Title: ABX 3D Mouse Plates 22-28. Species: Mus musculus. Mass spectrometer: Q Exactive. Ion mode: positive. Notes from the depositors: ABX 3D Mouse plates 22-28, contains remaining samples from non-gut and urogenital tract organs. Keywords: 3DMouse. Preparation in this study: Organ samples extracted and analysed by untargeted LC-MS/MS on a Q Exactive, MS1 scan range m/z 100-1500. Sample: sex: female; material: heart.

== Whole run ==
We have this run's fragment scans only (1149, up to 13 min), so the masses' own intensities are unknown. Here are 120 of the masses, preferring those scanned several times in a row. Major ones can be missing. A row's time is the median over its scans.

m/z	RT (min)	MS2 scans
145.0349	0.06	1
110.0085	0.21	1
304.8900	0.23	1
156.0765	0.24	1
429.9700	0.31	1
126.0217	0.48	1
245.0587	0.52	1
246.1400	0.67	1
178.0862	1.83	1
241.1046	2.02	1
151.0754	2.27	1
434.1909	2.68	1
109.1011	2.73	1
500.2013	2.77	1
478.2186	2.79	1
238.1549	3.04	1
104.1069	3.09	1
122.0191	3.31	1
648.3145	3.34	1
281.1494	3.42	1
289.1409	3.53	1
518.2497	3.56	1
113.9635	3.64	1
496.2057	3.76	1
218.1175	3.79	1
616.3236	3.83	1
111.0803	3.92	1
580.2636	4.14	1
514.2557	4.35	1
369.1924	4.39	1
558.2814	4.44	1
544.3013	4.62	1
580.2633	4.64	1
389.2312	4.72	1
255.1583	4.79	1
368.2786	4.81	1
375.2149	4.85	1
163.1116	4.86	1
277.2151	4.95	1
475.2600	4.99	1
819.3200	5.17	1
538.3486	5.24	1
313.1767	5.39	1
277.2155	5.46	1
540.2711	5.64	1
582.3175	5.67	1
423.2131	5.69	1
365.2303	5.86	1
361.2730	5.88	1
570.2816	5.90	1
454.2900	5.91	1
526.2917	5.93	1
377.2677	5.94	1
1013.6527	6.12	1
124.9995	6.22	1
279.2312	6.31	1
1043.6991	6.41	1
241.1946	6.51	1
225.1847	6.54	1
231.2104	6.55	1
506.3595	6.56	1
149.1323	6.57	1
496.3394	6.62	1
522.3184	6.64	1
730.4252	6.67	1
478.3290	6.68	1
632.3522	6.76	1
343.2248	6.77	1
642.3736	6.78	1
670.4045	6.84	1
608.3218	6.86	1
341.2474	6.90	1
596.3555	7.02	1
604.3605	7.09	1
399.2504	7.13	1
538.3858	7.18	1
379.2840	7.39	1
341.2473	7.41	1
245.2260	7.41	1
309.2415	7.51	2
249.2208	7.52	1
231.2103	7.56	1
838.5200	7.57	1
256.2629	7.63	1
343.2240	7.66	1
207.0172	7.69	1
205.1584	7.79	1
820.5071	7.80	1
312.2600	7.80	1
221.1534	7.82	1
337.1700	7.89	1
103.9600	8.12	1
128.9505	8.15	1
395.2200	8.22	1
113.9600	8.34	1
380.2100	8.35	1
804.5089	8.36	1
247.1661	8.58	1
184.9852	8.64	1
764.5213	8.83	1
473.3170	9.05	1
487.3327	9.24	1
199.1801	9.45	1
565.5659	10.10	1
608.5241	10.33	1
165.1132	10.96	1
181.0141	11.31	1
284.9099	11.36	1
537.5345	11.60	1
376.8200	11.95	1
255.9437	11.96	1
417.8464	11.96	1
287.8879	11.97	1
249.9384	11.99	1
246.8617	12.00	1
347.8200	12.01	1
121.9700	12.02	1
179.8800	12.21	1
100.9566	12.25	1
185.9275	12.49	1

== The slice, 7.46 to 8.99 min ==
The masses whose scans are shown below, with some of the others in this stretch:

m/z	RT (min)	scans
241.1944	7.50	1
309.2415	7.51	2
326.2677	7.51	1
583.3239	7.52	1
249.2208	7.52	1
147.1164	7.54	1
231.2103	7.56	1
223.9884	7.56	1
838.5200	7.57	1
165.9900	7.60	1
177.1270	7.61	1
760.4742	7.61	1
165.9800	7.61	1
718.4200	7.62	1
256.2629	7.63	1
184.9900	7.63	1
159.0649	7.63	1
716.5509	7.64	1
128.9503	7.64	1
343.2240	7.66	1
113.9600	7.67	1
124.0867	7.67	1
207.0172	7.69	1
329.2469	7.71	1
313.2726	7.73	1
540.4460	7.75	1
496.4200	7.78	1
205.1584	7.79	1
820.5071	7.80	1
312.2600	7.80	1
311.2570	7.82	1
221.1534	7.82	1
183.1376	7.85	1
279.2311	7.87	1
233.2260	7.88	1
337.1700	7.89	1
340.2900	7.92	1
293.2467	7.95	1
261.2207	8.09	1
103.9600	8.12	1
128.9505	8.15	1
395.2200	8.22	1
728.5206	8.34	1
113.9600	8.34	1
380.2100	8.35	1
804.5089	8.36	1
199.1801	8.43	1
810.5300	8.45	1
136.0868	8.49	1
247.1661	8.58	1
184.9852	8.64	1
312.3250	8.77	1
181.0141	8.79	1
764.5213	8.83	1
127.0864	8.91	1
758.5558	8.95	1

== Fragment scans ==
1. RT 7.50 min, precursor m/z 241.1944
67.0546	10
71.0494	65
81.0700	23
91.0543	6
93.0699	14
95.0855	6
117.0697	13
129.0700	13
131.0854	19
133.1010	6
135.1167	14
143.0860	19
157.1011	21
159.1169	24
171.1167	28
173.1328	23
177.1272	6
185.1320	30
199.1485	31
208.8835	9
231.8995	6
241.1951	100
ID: Precursor loses C3H6 to 199.1485, C4H8 to 185.1320, C5H8 to 173.1328. Assigned product ions: 199.1485 C15H19+, 185.1320 C14H17+, 171.1167 C13H15+. Tentative composition C18H25+.

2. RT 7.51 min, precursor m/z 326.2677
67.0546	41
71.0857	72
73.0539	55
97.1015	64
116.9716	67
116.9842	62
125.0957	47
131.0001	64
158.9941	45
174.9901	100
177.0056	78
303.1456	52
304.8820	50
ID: The ion is C19H36NO3+. This scan alone may not settle the call.

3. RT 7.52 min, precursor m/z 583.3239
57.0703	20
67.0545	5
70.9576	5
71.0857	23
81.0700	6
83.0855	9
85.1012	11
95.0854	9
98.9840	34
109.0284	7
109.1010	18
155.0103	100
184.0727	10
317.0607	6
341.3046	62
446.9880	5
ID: Assigned ions: 341.3046 C21H41O3+, 155.0103 C3H8O5P+, 98.9840 H4O4P+, 71.0857 C5H11+. Probably LPI 18:0, C27H53O12P, as [M+H-H2O]+.

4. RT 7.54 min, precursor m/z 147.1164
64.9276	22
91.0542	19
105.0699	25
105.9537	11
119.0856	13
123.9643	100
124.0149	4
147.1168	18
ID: Precursor loses C2H4 to 119.0856, C3H6 to 105.0699, C4H8 to 91.0542. Assigned ions: 105.0699 C8H9+, 91.0542 C7H7+. Tentative composition C11H15+. Some main peaks are unassigned, so the spectrum may be mixed.

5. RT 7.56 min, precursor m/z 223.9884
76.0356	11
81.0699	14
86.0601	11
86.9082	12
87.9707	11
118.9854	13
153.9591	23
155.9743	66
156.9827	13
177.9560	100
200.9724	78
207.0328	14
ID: Reads as inorganic or metal-containing ion.

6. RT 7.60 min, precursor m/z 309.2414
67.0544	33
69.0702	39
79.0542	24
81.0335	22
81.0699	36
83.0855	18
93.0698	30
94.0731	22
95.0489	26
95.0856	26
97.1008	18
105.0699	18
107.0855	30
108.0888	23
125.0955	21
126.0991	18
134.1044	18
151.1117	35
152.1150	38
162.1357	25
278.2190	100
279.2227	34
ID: Peaks explained: 151.1117 C10H15O+, 81.0699 C6H9+, 69.0702 C5H9+, 67.0544 C5H7+. The ion is C19H33O3+.

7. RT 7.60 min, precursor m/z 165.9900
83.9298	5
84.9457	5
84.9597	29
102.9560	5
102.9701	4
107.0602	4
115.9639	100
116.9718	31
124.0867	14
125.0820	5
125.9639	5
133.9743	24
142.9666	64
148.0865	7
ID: Reads as inorganic or metal-containing ion.

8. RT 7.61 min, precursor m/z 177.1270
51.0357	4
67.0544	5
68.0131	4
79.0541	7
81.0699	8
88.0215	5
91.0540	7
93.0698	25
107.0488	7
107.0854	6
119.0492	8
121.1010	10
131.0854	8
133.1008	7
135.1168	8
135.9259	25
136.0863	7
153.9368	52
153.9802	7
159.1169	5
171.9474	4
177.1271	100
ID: Precursor loses H2O to 159.1169, C2H2O to 135.1168, C2H6O to 131.0854. Assigned product ions: 121.1010 C9H13+, 93.0698 C7H9+. The ion is C12H17O+.

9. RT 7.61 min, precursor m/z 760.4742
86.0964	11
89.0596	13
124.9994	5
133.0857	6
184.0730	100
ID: Fragments with one fitting formula: 133.0857 C6H13O3+, 89.0596 C4H9O2+, 86.0964 C5H12N+. Formula: undetermined. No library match.

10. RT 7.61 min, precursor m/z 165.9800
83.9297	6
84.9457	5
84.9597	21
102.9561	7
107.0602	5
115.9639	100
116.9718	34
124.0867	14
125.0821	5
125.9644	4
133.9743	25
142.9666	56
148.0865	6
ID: Reads as inorganic or metal-containing ion.

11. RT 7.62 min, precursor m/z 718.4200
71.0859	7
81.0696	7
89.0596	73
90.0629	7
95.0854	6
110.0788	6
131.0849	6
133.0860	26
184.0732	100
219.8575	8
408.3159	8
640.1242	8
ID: Fragments with one fitting formula: 133.0860 C6H13O3+, 131.0849 C10H11+, 89.0596 C4H9O2+, 81.0696 C6H9+, 71.0859 C5H11+. Possible markers: 133.0860 (polyethylene glycol unit), 89.0596 (polyethylene glycol unit). Formula: undetermined. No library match.

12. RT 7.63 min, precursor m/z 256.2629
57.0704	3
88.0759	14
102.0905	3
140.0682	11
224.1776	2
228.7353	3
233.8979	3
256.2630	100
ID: Tentatively Palmitamide, CCCCCCCCCCCCCCCC(N)=O or a related isomer (C16H33NO, [M+H]+). This scan alone may not settle the call.
Chance of each structure for C16H33NO [M+H]+: Palmitamide, CCCCCCCCCCCCCCCC(N)=O, p=0.37 | 4-Dodecylmorpholine, CCCCCCCCCCCCN1CCOCC1, p=0.04 | something else, p=0.59

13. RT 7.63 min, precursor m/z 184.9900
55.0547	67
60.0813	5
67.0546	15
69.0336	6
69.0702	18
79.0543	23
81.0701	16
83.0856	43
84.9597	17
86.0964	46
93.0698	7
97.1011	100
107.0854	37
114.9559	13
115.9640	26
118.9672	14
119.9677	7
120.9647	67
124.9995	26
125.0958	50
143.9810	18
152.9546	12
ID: Reads as inorganic or metal-containing ion. This scan alone may not settle the call.

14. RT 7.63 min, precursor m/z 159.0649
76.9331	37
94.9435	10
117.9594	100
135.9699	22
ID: Reads as inorganic or metal-containing ion.

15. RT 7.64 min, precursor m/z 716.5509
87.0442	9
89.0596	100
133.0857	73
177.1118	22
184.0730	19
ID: Peaks explained: 177.1118 C8H17O4+, 133.0857 C6H13O3+, 89.0596 C4H9O2+, 87.0442 C4H7O2+. Tentatively CCCCCCCCCCCCCCOCCOCCOCCOCCOCCOCCOCCOCCOCCOCCOCCO or a related isomer (C36H74O12, [M+NH4]+). Class: Organooxygen compounds.

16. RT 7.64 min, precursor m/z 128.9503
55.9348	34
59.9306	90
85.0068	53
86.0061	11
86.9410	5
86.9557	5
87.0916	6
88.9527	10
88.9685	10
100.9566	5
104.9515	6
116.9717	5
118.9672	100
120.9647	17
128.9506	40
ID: Reads as inorganic or metal-containing ion.

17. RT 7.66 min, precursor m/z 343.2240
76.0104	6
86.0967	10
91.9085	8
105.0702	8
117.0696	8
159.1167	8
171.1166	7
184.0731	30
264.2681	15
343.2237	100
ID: Fragments with one fitting formula: 159.1167 C12H15+, 117.0696 C9H9+, 105.0702 C8H9+, 86.0967 C5H12N+. Formula: undetermined. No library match.

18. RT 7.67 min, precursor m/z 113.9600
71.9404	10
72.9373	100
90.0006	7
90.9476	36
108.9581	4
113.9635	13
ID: Reads as inorganic or metal-containing ion.

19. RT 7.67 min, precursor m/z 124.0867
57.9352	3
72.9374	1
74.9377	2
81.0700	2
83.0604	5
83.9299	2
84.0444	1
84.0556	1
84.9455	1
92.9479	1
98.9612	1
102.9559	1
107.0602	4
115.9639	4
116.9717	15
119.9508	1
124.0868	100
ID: Reads as inorganic or metal-containing ion.

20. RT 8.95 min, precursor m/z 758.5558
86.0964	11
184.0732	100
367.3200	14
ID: Tentative composition C42H79NO8P+. The selected precursor is its M+2 isotope peak.

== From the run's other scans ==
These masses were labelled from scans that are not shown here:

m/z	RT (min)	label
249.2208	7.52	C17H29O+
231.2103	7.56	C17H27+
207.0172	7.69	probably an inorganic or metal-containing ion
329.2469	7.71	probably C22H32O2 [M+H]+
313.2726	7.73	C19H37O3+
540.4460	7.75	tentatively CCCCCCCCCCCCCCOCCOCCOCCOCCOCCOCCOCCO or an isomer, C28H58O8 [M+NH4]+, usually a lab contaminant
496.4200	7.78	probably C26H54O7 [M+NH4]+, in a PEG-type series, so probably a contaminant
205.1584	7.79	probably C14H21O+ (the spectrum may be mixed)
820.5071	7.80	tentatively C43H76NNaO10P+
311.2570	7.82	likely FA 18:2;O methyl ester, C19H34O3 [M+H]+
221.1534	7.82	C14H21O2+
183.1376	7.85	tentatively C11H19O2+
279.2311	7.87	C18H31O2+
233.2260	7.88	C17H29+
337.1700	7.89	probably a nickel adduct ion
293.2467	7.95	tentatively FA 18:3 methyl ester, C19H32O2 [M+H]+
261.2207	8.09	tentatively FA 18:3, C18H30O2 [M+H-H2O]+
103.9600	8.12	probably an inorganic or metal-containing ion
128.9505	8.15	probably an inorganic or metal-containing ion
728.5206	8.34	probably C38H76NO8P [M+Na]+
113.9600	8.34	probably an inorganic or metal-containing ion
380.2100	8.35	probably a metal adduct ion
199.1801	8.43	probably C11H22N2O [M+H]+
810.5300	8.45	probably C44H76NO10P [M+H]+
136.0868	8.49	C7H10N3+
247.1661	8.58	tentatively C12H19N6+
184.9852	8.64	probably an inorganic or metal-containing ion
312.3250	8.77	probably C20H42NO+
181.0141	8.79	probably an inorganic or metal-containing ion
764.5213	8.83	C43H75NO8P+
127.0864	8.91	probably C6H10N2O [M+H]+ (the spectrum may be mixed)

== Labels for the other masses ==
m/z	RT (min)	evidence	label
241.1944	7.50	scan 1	tentatively C18H25+
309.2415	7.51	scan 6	C19H33O3+
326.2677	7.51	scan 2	probably C19H36NO3+
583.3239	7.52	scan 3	likely LPI 18:0, C27H53O12P [M+H-H2O]+
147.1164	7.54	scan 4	tentatively C11H15+ (the spectrum may be mixed)
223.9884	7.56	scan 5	probably an inorganic or metal-containing ion
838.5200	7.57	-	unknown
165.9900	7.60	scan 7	probably an inorganic or metal-containing ion
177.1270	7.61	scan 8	C12H17O+
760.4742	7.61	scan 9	unknown
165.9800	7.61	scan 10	probably an inorganic or metal-containing ion
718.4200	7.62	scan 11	unknown
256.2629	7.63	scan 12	tentatively Palmitamide or an isomer, C16H33NO [M+H]+, usually a lab contaminant
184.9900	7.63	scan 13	probably an inorganic or metal-containing ion
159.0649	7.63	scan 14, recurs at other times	probably an inorganic or metal-containing ion (perhaps background, or a peak's tail)
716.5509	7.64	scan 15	tentatively CCCCCCCCCCCCCCOCCOCCOCCOCCOCCOCCOCCOCCOCCOCCOCCO or an isomer, C36H74O12 [M+NH4]+, usually a lab contaminant
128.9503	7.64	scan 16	probably an inorganic or metal-containing ion
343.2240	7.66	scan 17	unknown
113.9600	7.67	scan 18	probably an inorganic or metal-containing ion
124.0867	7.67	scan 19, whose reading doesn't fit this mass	unknown
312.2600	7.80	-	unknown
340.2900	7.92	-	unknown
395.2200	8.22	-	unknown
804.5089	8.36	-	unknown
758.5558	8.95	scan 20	perhaps an isotope peak of C42H79NO8P+